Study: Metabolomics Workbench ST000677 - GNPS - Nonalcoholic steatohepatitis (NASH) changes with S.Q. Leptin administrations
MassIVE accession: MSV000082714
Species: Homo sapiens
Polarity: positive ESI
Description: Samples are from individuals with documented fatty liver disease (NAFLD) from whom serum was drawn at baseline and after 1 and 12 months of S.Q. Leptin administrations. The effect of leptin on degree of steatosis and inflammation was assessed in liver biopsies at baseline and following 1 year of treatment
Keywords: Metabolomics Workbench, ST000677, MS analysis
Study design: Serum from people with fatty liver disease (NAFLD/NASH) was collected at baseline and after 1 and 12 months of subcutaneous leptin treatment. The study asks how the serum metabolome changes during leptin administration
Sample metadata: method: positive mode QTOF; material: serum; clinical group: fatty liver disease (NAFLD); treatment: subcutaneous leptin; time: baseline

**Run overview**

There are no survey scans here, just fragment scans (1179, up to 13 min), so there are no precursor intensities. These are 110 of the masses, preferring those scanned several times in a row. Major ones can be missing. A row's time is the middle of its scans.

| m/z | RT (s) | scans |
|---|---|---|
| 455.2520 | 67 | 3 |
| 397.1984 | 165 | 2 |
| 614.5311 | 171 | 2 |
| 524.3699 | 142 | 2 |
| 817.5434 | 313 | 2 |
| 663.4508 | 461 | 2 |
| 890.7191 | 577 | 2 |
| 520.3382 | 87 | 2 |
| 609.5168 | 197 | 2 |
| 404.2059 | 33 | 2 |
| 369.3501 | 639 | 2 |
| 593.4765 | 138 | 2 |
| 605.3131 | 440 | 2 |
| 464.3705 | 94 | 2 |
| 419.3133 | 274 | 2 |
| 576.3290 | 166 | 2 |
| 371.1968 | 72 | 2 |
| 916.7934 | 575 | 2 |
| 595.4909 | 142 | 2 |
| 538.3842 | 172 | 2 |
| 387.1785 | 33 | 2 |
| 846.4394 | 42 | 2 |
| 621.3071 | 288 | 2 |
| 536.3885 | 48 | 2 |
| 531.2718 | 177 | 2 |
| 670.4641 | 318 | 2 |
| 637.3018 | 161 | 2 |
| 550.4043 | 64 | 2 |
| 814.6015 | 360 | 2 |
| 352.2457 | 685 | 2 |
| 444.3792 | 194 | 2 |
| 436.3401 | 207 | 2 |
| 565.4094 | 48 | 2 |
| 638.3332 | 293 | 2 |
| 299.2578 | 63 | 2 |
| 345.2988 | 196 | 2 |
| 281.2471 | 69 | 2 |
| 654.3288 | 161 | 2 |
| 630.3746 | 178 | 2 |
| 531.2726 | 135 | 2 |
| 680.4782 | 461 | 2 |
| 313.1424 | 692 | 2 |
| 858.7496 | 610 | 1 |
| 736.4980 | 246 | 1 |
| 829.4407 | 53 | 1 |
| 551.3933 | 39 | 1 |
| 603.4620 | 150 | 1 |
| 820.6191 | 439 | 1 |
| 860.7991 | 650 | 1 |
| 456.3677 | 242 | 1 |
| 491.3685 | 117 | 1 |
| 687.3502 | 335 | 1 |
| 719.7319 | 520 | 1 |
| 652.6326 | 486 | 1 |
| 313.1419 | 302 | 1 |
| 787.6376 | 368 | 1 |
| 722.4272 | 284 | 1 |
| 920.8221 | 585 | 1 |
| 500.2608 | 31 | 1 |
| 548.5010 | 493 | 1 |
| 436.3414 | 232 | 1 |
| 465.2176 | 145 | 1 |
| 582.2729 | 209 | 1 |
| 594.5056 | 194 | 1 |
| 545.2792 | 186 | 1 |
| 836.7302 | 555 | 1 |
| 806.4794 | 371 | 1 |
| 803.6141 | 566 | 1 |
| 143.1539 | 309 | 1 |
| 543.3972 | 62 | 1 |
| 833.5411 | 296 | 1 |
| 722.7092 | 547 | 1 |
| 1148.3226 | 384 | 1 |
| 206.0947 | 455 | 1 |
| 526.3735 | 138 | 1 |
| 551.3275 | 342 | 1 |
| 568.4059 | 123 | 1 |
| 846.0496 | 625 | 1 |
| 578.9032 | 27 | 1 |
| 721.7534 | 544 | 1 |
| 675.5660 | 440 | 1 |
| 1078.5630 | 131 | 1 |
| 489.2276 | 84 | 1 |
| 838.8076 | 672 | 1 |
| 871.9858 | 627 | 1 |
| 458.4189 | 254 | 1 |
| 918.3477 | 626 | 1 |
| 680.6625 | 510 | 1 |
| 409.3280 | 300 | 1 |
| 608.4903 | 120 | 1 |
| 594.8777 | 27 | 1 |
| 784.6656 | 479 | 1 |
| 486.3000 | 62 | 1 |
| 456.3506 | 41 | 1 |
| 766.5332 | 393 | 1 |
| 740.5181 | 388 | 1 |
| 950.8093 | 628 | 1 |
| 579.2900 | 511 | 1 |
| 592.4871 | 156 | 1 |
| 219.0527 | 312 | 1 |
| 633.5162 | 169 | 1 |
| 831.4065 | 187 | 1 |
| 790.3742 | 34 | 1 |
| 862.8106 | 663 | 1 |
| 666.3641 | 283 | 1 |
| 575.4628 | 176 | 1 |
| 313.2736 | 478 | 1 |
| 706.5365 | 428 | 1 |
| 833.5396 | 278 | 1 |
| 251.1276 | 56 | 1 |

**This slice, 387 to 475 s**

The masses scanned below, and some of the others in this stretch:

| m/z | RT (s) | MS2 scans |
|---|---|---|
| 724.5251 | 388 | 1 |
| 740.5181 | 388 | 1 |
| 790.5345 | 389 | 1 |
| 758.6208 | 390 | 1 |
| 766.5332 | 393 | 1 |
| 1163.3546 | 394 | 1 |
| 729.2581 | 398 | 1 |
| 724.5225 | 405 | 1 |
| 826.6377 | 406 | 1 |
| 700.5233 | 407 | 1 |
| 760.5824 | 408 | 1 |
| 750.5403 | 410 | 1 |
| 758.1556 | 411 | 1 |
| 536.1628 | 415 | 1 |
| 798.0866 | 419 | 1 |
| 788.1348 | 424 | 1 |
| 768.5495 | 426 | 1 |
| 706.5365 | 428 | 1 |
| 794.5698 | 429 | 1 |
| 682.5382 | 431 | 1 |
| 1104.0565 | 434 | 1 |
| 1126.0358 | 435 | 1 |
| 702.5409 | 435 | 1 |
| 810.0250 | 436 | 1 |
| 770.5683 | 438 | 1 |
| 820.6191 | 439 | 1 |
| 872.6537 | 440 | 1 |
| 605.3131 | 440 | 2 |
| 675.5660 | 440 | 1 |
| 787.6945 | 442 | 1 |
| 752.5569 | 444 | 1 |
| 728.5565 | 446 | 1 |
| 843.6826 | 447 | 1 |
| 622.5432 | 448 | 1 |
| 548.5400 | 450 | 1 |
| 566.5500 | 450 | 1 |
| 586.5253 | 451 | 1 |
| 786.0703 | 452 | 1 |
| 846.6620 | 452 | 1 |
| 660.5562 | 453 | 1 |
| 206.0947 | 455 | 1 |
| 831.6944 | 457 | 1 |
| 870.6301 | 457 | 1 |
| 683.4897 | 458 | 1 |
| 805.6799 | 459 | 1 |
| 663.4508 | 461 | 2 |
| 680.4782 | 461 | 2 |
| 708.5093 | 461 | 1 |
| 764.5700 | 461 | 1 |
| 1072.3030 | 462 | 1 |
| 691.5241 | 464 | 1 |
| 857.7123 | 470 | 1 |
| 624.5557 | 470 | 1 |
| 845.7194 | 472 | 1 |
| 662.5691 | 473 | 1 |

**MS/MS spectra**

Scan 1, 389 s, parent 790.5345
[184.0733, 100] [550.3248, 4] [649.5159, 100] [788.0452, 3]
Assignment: Best ion formula, uncertain: C45H77NO8P+.

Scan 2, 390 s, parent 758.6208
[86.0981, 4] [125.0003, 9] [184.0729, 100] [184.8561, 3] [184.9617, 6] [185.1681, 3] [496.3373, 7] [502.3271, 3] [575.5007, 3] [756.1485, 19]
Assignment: Likely formula C42H81N2O6P ([M+NH4]+, ion C42H85N3O6P+).
Peak assignments: 125.0003: C2H6O4P+

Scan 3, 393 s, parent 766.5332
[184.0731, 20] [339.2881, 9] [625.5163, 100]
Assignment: Composition C43H77NO8P+; not identified further.

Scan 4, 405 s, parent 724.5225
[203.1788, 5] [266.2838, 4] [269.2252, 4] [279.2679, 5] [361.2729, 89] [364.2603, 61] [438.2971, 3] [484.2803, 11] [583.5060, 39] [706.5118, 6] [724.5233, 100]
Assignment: Tentatively the lipid PE O-36:5 (C41H74NO7P, [M+H]+).
Peak assignments: 724.5233: C41H75NO7P+ (precursor); 706.5118: C41H73NO6P+ (loss of H2O); 583.5060: C39H67O3+; 484.2803: C25H43NO6P+; 361.2729: C23H37O3+; 279.2679: C19H35O+; 269.2252: C20H29+; 266.2838: C18H36N+; 203.1788: C15H23+

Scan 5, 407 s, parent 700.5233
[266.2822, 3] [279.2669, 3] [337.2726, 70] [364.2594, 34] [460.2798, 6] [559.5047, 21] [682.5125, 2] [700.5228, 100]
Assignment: Tentatively the lipid PE O-34:3 (C39H74NO7P, [M+H]+).
Peak assignments: 700.5228: C39H75NO7P+ (precursor); 559.5047: C37H67O3+; 460.2798: C23H43NO6P+; 364.2594: C18H39NO4P+; 337.2726: C21H37O3+; 279.2669: C19H35O+

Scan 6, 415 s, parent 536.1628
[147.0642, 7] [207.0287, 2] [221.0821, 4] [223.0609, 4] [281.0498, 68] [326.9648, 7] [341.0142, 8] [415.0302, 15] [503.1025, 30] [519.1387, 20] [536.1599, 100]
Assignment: Likely siloxane background ion.

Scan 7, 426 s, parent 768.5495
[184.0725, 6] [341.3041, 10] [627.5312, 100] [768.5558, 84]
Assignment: Composition C43H79NO8P+; not identified further.
Peak assignments: 768.5558: C43H79NO8P+ (precursor); 627.5312: C41H71O4+; 341.3041: C21H41O3+; 184.0725: C5H15NO4P+

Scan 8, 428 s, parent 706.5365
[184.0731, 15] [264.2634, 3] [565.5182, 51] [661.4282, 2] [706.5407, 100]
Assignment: Composition C38H77NO8P+; not identified further.
Peak assignments: 706.5407: C38H77NO8P+ (precursor); 565.5182: C36H69O4+; 184.0731: C5H15NO4P+

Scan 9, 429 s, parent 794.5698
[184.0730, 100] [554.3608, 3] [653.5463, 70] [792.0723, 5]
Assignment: Best ion formula, uncertain: C45H81NO8P+.
Peak assignments: 184.0730: C5H15NO4P+

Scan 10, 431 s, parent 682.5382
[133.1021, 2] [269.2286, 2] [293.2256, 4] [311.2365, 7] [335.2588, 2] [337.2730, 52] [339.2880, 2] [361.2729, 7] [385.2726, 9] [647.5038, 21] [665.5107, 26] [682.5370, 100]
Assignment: Fragments are those of a diacylglycerol. Mass fits DG 40:8, C43H68O5, as [M+NH4]+. Only the total of carbons and double bonds is known.
Peak assignments: 682.5370: C43H72NO5+ (precursor); 665.5107: C43H69O5+ (loss of NH3); 647.5038: C43H67O4+ (loss of H2O + NH3); 385.2726: C25H37O3+; 361.2729: C23H37O3+; 339.2880: C21H39O3+; 337.2730: C21H37O3+; 311.2365: C22H31O+; 293.2256: C22H29+

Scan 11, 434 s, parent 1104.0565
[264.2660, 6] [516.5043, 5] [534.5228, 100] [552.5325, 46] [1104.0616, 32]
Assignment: Best ion formula, uncertain: C70H139N2O6+. Much of the strong signal is not assigned to this ion.

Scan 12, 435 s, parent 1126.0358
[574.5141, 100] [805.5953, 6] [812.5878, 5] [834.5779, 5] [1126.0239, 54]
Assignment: Best ion formula, uncertain: C70H138N2NaO6+. Another ion of the same compound would help confirm this.

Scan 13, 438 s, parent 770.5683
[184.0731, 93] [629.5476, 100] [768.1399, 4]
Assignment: Best ion formula, uncertain: C43H81NO8P+.
Peak assignments: 629.5476: C41H73O4+; 184.0731: C5H15NO4P+

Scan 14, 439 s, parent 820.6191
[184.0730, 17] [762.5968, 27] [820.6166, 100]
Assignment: Probably PC O-40:6, C48H86NO7P, as [M+H]+. This scan alone may not settle the call.
Peak assignments: 820.6166: C48H87NO7P+ (precursor); 184.0730: C5H15NO4P+

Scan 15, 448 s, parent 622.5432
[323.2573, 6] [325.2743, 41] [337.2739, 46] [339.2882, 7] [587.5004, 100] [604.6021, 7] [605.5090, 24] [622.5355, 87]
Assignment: Best ion formula, uncertain: C38H72NO5+.
Peak assignments: 622.5355: C38H72NO5+ (precursor); 605.5090: C38H69O5+ (loss of NH3); 587.5004: C38H67O4+ (loss of H2O + NH3); 339.2882: C21H39O3+; 337.2739: C21H37O3+; 325.2743: C20H37O3+; 323.2573: C20H35O3+

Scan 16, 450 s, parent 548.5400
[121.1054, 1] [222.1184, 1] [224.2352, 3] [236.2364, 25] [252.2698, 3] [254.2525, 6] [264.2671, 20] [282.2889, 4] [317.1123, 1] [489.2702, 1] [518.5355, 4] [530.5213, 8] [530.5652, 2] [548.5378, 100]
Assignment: Fragments are those of a ceramide. Mass fits Cer 36:1;O2, C36H71NO3, as [M+H-H2O]+.
Peak assignments: 548.5378: C36H70NO2+ (precursor); 264.2671: C18H34N+; 252.2698: C17H34N+; 236.2364: C16H30N+

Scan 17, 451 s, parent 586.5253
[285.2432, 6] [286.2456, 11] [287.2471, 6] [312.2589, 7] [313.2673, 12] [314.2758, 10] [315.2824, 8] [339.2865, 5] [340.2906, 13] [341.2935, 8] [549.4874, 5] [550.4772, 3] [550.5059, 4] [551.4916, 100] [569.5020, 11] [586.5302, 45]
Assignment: Precursor loses NH3 to 569.5020, H2O + NH3 to 551.4916.

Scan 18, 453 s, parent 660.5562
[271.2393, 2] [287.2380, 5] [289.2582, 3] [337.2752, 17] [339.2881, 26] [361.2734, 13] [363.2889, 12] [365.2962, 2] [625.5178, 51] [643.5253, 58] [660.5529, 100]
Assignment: Lipid: DG 38:5 (C41H70O5, [M+NH4]+).
Peak assignments: 660.5529: C41H74NO5+ (precursor); 643.5253: C41H71O5+ (loss of NH3); 625.5178: C41H69O4+ (loss of H2O + NH3); 363.2889: C23H39O3+; 361.2734: C23H37O3+; 339.2881: C21H39O3+; 337.2752: C21H37O3+; 287.2380: C20H31O+

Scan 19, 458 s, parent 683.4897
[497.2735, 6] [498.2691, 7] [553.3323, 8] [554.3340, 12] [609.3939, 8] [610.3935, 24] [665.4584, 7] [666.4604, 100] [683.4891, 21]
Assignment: Tentative formulas, best first: C36H67N4O8+ 0.14.

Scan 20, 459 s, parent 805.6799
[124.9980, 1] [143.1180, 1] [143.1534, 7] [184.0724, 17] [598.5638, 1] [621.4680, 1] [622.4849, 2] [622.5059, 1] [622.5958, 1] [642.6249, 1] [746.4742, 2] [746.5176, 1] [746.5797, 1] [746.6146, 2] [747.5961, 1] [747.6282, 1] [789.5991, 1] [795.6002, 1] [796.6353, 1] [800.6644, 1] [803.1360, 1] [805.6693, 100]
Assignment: Probably SM 40:0;O3, C45H93N2O7P, as [M+H]+.
Peak assignments: 805.6693: C45H94N2O7P+ (precursor); 747.6282: C43H88O7P+ (loss of C2H6N2); 747.5961: C41H84N2O7P+ (loss of C4H10); 622.4849: C33H69NO7P+; 184.0724: C5H15NO4P+; 143.1534: C8H19N2+; 143.1180: C7H15N2O+

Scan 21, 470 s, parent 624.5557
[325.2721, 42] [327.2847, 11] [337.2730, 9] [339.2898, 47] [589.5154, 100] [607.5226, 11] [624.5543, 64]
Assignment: Lipid: DG 17:1_18:1 (C38H70O5, [M+NH4]+). Double-bond positions are not determined.
Peak assignments: 624.5543: C38H74NO5+ (precursor); 589.5154: C38H69O4+ (loss of H2O + NH3); 339.2898: C21H39O3+; 337.2730: C21H37O3+; 325.2721: C20H37O3+

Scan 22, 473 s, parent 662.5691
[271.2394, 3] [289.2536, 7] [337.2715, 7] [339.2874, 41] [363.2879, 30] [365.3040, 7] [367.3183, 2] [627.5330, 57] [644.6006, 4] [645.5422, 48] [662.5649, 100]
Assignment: DG 18:1_20:3, C41H72O5, [M+NH4]+; diacylglycerol by its class-specific fragments. Double-bond positions are not determined.
Peak assignments: 662.5649: C41H76NO5+ (precursor); 645.5422: C41H73O5+ (loss of NH3); 627.5330: C41H71O4+ (loss of H2O + NH3); 365.3040: C23H41O3+; 363.2879: C23H39O3+; 339.2874: C21H39O3+; 337.2715: C21H37O3+; 289.2536: C20H33O+

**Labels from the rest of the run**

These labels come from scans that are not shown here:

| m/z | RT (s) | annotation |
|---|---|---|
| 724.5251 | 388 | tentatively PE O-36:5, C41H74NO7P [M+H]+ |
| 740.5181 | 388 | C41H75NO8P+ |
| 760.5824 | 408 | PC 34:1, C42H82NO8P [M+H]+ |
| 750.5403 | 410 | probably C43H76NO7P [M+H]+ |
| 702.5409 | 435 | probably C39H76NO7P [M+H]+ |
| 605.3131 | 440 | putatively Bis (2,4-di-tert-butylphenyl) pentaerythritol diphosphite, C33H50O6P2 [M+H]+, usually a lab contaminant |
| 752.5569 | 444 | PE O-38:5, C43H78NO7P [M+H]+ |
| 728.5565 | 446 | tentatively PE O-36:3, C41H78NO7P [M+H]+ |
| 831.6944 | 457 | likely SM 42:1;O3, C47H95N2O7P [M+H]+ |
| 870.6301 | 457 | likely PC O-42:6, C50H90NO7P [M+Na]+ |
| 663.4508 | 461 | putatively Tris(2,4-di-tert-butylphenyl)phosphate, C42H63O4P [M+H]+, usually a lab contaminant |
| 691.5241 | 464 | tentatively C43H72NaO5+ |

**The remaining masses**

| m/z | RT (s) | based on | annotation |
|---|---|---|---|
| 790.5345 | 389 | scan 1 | tentatively C45H77NO8P+ |
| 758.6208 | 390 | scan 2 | probably C42H81N2O6P [M+NH4]+ |
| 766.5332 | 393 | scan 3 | probably C43H77NO8P+ |
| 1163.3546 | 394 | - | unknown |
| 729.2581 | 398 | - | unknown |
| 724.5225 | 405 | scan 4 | tentatively PE O-36:5, C41H74NO7P [M+H]+ |
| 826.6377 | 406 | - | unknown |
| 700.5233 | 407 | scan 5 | tentatively PE O-34:3, C39H74NO7P [M+H]+ |
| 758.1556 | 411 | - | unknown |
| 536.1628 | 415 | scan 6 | probably a siloxane background ion |
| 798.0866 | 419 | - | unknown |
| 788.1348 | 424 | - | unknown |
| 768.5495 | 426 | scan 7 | C43H79NO8P+ |
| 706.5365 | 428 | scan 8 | C38H77NO8P+ |
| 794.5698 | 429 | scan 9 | tentatively C45H81NO8P+ |
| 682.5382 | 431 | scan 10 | DG 40:8, C43H68O5 [M+NH4]+ |
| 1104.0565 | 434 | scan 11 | tentatively C70H139N2O6+ (the spectrum may be mixed) |
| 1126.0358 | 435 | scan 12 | tentatively C70H138N2NaO6+ |
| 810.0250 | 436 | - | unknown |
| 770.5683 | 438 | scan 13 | tentatively C43H81NO8P+ |
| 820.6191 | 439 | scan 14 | likely PC O-40:6, C48H86NO7P [M+H]+ |
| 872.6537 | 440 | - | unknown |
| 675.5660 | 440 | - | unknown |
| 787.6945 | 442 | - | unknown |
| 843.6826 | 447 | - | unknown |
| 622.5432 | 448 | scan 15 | tentatively C38H72NO5+ |
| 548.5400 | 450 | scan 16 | Cer 36:1;O2, C36H71NO3 [M+H-H2O]+ |
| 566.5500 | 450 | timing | probably [M+H]+ of the molecule that gives 548.5400 (Cer 36:1;O2) |
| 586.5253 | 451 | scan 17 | unknown |
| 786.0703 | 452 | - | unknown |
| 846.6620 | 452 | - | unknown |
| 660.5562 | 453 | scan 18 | DG 38:5, C41H70O5 [M+NH4]+ |
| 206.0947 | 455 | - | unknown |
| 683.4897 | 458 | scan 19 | unknown |
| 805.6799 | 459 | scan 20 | likely SM 40:0;O3, C45H93N2O7P [M+H]+ |
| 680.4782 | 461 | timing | probably [M+NH4]+ of the molecule that gives 663.4508 (putatively Tris(2,4-di-tert-butylphenyl)phosphate), usually a lab contaminant |
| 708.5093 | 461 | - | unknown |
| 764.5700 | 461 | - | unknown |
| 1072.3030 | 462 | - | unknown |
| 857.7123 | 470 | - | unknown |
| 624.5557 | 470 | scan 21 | DG 17:1_18:1, C38H70O5 [M+NH4]+ |
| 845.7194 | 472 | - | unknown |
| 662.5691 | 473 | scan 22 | DG 18:1_20:3, C41H72O5 [M+NH4]+ |

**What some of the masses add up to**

- At 450 s, 2 masses probably come from one molecule, Cer 36:1;O2 (C36H71NO3): 548.5400 [M+H-H2O]+ and 566.5500 [M+H]+.
- At 461 s, 2 masses probably come from one molecule, putatively Tris(2,4-di-tert-butylphenyl)phosphate (C42H63O4P), usually a lab contaminant: 663.4508 [M+H]+ and 680.4782 [M+NH4]+.